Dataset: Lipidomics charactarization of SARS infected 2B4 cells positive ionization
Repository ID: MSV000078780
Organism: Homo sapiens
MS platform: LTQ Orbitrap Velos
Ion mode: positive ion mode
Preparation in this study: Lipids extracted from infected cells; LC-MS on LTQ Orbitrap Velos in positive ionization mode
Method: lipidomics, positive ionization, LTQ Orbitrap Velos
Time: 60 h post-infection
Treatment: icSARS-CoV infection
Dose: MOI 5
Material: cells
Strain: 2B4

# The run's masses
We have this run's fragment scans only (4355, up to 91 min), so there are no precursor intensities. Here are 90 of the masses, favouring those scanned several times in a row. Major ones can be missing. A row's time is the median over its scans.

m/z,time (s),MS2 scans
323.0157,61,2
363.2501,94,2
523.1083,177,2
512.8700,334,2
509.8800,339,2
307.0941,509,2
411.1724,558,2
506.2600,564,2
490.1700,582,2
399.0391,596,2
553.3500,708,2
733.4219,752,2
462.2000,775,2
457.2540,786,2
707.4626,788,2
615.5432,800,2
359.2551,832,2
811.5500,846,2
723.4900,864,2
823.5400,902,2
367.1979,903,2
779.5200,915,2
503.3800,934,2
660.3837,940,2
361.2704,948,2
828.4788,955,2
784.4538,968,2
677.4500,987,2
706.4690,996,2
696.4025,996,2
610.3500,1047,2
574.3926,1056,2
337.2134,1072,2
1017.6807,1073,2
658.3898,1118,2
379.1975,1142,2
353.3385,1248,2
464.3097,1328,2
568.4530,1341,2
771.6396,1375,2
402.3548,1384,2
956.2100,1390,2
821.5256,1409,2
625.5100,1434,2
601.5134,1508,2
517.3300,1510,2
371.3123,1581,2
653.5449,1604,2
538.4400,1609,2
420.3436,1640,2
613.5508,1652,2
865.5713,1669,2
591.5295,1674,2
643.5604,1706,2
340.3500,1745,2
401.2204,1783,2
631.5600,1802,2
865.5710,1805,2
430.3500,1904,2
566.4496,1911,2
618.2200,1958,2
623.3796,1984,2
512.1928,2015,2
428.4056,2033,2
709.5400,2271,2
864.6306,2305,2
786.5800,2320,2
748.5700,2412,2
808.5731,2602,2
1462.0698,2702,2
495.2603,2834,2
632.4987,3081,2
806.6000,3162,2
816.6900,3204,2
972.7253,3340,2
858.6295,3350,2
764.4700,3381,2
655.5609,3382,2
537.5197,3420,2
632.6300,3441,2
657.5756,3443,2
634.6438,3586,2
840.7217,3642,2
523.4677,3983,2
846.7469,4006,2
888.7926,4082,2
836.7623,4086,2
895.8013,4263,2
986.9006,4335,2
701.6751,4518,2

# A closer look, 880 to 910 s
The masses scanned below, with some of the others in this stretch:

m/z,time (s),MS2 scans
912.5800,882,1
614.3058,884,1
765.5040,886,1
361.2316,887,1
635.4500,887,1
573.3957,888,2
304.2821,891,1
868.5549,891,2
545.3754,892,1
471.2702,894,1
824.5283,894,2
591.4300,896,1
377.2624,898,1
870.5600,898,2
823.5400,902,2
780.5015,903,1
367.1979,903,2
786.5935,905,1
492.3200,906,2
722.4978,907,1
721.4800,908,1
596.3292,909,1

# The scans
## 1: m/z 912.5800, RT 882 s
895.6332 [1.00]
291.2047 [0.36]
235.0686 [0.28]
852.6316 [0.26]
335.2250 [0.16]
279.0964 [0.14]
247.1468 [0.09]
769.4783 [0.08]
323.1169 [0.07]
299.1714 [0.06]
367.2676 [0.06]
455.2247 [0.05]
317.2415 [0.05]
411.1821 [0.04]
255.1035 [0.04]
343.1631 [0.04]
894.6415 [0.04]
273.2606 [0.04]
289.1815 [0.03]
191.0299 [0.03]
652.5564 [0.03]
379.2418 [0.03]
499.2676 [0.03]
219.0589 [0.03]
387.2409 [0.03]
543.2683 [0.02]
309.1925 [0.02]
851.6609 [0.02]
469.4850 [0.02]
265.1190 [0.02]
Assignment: Ion formula probably C45H86NO17+. A better scan would help confirm this. Some main peaks are unassigned, so the spectrum may be mixed.

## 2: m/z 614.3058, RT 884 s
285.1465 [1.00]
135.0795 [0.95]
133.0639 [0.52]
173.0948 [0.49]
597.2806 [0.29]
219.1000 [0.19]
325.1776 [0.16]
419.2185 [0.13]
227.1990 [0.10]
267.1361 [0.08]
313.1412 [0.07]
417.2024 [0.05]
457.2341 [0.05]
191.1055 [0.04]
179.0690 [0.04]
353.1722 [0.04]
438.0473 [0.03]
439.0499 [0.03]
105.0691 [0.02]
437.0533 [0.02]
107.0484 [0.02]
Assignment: [M+NH4]+ of C37H40O7; a weak lead is CC(C)(c1ccc(OCC(O)COc2ccc(Cc3ccc(OCC4CO4)cc3)cc2)cc1)c1ccc(OCC2CO2)cc1 or something close to it.
Peak assignments:
133.0639 = C9H9O+
135.0795 = C9H11O+
173.0948 = C12H13O+
191.1055 = C12H15O2+
219.1000 = C13H15O3+
227.1990 = C14H27O2+
267.1361 = C18H19O2+
285.1465 = C18H21O3+
313.1412 = C19H21O4+
325.1776 = C21H25O3+
417.2024 = C27H29O4+
419.2185 = C27H31O4+
457.2341 = C30H33O4+
597.2806 = C37H41O7+ (NH3 lost)

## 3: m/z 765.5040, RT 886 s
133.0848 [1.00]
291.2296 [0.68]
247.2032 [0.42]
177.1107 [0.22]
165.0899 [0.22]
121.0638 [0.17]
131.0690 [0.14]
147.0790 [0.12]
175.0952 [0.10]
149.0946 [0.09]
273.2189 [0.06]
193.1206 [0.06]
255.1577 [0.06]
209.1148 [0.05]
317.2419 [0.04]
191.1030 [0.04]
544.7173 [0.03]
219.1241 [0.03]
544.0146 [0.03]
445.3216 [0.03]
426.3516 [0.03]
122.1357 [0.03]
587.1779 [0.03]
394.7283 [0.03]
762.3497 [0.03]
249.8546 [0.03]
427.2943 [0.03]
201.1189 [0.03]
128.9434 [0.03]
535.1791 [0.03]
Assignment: Ion formula probably C38H73N2O13+.
Peak assignments:
121.0638 = C8H9O+
131.0690 = C6H11O3+
133.0848 = C6H13O3+
147.0790 = C10H11O+
149.0946 = C10H13O+
165.0899 = C10H13O2+
175.0952 = C8H15O4+
177.1107 = C8H17O4+
193.1206 = C12H17O2+
209.1148 = C12H17O3+
247.2032 = C17H27O+
255.1577 = C14H23O4+
273.2189 = C19H29O+
291.2296 = C19H31O2+
317.2419 = C16H33N2O4+

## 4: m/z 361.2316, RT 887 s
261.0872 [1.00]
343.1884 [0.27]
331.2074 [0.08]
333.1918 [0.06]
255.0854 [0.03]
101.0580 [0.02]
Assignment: Ion formula probably C20H34NaO4+. Another ion of the same compound would help confirm this. Some main peaks are unassigned, so the spectrum may be mixed.

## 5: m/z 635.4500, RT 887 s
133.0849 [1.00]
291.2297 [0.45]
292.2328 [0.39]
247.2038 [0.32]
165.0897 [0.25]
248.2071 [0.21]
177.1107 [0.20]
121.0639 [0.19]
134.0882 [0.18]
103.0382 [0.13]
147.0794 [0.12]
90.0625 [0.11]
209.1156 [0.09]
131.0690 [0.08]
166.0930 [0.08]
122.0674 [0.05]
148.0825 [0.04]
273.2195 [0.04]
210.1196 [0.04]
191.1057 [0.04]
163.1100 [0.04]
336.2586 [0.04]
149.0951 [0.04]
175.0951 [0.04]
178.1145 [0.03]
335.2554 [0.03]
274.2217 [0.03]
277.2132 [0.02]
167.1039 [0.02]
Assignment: Small ions: 133.0849 C6H13O3+, 131.0690 C6H11O3+, 121.0639 C8H9O+, 103.0382 C4H7O3+. Often a marker: 133.0849 (polyethylene glycol unit); isomers are possible.

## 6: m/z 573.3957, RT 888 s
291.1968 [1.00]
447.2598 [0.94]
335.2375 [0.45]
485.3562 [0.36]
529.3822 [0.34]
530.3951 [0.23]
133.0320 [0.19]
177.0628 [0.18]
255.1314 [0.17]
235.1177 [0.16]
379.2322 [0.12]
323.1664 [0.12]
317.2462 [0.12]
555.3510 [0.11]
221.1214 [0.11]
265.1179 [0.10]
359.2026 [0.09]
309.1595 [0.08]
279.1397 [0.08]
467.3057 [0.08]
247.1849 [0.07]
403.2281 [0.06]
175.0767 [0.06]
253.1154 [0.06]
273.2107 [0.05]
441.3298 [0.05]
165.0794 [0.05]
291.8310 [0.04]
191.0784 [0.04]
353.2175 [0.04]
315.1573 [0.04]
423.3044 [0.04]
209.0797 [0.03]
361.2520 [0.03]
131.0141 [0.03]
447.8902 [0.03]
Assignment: Ion formula probably C31H57O9+. A better scan would help confirm this.

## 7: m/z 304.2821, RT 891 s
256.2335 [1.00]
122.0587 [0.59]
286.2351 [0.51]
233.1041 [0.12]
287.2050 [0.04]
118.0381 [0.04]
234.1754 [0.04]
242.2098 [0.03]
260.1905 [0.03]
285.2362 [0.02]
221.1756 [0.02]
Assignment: Ion formula probably C17H38NO3+. A better scan would help confirm this.

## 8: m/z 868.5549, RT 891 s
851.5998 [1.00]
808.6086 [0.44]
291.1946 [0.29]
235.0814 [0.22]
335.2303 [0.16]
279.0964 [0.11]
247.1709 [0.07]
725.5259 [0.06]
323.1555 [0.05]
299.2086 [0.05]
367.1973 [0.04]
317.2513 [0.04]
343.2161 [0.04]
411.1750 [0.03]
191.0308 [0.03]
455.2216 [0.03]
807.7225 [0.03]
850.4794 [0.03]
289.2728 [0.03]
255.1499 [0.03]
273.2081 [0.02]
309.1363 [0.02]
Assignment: The ion is C43H82NO16+. A better scan would help confirm this. Some main peaks are unassigned, so the spectrum may be mixed.

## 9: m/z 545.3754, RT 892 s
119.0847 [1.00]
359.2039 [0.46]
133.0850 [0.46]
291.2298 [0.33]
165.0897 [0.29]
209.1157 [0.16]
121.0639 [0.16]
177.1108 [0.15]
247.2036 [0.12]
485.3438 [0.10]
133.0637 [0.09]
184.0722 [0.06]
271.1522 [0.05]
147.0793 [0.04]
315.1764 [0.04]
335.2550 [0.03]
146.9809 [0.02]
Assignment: Ion C28H53N2O8+, likely [M+NH4]+ of C28H49NO8; structure open.
Peak assignments:
119.0847 = C9H11+
121.0639 = C8H9O+
133.0637 = C9H9O+
147.0793 = C10H11O+
165.0897 = C10H13O2+
209.1157 = C12H17O3+
247.2036 = C17H27O+
271.1522 = C14H23O5+
291.2298 = C19H31O2+
359.2039 = C18H31O7+
485.3438 = C27H49O7+ (CH4N2O lost)
Ranked candidates for C28H49NO8 [M+NH4]+:
CCCCCCCCCc1ccc(OCCOCCOCCOCCOCCOCCOC(N)=O)cc1 (in silico) 16%
none of these 84%

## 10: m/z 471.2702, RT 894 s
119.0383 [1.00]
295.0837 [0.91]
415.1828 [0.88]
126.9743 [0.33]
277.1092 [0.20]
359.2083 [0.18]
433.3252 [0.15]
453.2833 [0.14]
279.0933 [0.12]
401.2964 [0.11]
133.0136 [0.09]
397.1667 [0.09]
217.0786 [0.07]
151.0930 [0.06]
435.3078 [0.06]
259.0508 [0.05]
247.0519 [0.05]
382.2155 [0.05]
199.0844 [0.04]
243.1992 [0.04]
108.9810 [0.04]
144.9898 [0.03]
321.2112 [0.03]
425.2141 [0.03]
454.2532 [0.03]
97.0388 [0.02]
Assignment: Ion formula probably C28H39O6+. A better scan would help confirm this. Some main peaks are unassigned, so the spectrum may be mixed.

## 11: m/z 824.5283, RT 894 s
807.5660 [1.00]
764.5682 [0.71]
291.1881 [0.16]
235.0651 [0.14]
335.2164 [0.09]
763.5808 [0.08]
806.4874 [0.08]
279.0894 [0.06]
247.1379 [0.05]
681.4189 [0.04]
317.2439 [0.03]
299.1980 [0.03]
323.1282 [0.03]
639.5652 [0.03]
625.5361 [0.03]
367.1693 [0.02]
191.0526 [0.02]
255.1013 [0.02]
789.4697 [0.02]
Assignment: The ion is C41H78NO15+. A better scan would help confirm this. Some main peaks are unassigned, so the spectrum may be mixed.

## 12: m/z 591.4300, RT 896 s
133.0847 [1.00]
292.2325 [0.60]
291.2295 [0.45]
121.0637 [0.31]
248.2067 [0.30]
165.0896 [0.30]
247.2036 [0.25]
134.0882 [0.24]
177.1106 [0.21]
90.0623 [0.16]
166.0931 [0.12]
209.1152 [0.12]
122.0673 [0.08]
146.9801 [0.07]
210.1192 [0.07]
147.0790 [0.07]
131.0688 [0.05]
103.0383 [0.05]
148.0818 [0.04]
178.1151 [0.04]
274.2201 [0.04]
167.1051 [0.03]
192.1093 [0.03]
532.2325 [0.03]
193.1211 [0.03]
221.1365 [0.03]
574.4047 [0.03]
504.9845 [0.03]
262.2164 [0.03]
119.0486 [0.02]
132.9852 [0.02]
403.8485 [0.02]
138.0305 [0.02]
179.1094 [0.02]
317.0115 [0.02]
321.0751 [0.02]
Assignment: Small ions: 133.0847 C6H13O3+, 121.0637 C8H9O+, 103.0383 C4H7O3+. Often a marker: 133.0847 (polyethylene glycol unit); isomers are possible. Ranked ion formulas (unconfirmed): C34H59N2O6+ 0.21.

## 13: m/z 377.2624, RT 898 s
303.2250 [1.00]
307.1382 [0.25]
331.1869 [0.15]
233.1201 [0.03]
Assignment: Ion formula probably C21H38NaO4+. A better scan would help confirm this. Some main peaks are unassigned, so the spectrum may be mixed.

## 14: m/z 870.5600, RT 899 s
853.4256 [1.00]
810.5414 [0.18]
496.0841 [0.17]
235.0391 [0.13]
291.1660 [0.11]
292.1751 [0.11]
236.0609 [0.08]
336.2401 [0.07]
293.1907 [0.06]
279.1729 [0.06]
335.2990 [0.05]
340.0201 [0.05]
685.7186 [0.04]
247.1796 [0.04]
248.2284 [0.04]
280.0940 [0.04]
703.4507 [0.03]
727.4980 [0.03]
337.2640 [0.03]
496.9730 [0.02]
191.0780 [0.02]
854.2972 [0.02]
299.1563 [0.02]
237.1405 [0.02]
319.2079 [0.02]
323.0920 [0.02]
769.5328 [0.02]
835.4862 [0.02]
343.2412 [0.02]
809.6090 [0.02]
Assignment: Ion formula probably C43H82NO16+. The selected precursor is its M+2 isotope peak.

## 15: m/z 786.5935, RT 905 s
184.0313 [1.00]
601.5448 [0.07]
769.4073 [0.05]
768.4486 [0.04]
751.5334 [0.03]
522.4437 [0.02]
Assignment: Ion formula probably C44H85NO8P+.

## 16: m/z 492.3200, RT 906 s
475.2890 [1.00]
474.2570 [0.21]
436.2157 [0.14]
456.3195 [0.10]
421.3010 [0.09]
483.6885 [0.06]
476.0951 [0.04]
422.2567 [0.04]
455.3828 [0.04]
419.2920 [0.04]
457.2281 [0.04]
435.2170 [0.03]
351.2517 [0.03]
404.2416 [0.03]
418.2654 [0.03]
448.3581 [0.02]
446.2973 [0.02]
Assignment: Ion formula probably C28H47NO4P+. Another ion of the same compound would help confirm this.

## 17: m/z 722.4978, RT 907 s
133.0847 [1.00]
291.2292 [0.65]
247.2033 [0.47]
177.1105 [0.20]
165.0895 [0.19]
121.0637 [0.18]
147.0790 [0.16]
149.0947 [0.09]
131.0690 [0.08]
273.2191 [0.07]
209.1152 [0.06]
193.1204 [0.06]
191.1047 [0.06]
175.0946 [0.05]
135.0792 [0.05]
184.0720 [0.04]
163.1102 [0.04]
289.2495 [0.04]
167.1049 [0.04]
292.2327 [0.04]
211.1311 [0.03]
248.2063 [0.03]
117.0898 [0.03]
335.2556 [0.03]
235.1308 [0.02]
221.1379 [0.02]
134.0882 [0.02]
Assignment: [M+NH4]+ of C37H68O12; a weak lead is CCCCCCCCCc1ccc(OCCOCCOCCOCCOCCOCCOCCOCCOCCOCCOCCO)cc1 or something close to it. Class: Phenol ethers.
Peak assignments:
121.0637 = C8H9O+
131.0690 = C6H11O3+
133.0847 = C6H13O3+
135.0792 = C9H11O+
147.0790 = C10H11O+
149.0947 = C10H13O+
163.1102 = C11H15O+
165.0895 = C10H13O2+
175.0946 = C8H15O4+
177.1105 = C8H17O4+
191.1047 = C12H15O2+
193.1204 = C12H17O2+
209.1152 = C12H17O3+
247.2033 = C17H27O+
273.2191 = C19H29O+
289.2495 = C20H33O+
291.2292 = C19H31O2+
Ranked candidates for C37H68O12 [M+NH4]+:
CCCCCCCCCc1ccc(OCCOCCOCCOCCOCCOCCOCCOCCOCCOCCOCCO)cc1 39%
CCCCCCC(C)(C)c1ccc(OCCOCCOCCOCCOCCOCCOCCOCCOCCOCCOCCO)cc1 5%
CCC(C)CCC(CC)c1ccc(OCCOCCOCCOCCOCCOCCOCCOCCOCCOCCOCCO)cc1 5%
CCCCCC(C)(CC)c1ccc(OCCOCCOCCOCCOCCOCCOCCOCCOCCOCCOCCO)cc1 4%
none of these 47%

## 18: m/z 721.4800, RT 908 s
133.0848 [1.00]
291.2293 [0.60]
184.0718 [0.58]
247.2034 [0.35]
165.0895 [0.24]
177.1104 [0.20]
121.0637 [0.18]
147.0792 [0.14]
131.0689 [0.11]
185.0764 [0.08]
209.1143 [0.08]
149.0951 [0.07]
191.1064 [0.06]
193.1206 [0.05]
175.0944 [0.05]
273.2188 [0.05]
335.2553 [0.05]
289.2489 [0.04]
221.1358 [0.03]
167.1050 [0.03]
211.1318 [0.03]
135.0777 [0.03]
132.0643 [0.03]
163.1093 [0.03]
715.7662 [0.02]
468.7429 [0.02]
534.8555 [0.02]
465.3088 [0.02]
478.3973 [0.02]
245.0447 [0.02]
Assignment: Small ions: 149.0951 C10H13O+, 133.0848 C6H13O3+, 121.0637 C8H9O+. Often a marker: 133.0848 (polyethylene glycol unit); isomers are possible.

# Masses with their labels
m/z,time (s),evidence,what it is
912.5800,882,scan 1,tentatively C45H86NO17+ (the spectrum may be mixed)
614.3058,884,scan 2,"tentatively CC(C)(c1ccc(OCC(O)COc2ccc(Cc3ccc(OCC4CO4)cc3)cc2)cc1)c1ccc(OCC2CO2)cc1 or an isomer, C37H40O7 [M+NH4]+"
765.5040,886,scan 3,tentatively C38H73N2O13+
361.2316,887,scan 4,tentatively C20H34NaO4+ (the spectrum may be mixed)
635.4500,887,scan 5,no label
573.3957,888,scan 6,tentatively C31H57O9+
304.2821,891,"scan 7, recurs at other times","tentatively C17H38NO3+ (perhaps background, or a peak's tail)"
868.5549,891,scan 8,"probably C43H82NO16+ (the spectrum may be mixed), in a PEG-type series, so probably a contaminant"
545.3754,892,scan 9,probably C28H49NO8 [M+NH4]+
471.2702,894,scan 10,tentatively C28H39O6+ (the spectrum may be mixed)
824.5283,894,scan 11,"probably C41H78NO15+ (the spectrum may be mixed), in a PEG-type series, so probably a contaminant"
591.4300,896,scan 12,no label
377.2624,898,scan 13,tentatively C21H38NaO4+ (the spectrum may be mixed)
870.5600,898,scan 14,perhaps an isotope peak of C43H82NO16+
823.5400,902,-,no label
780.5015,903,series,"probably a PEG-type polymer or detergent, one of a series 44.026 Da apart in neutral mass"
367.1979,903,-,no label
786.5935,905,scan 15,tentatively C44H85NO8P+
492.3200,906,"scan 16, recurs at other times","tentatively C28H47NO4P+ (perhaps background, or a peak's tail)"
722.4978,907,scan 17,"tentatively CCCCCCCCCc1ccc(OCCOCCOCCOCCOCCOCCOCCOCCOCCOCCOCCO)cc1 or an isomer, C37H68O12 [M+NH4]+, usually a lab contaminant"
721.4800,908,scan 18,no label
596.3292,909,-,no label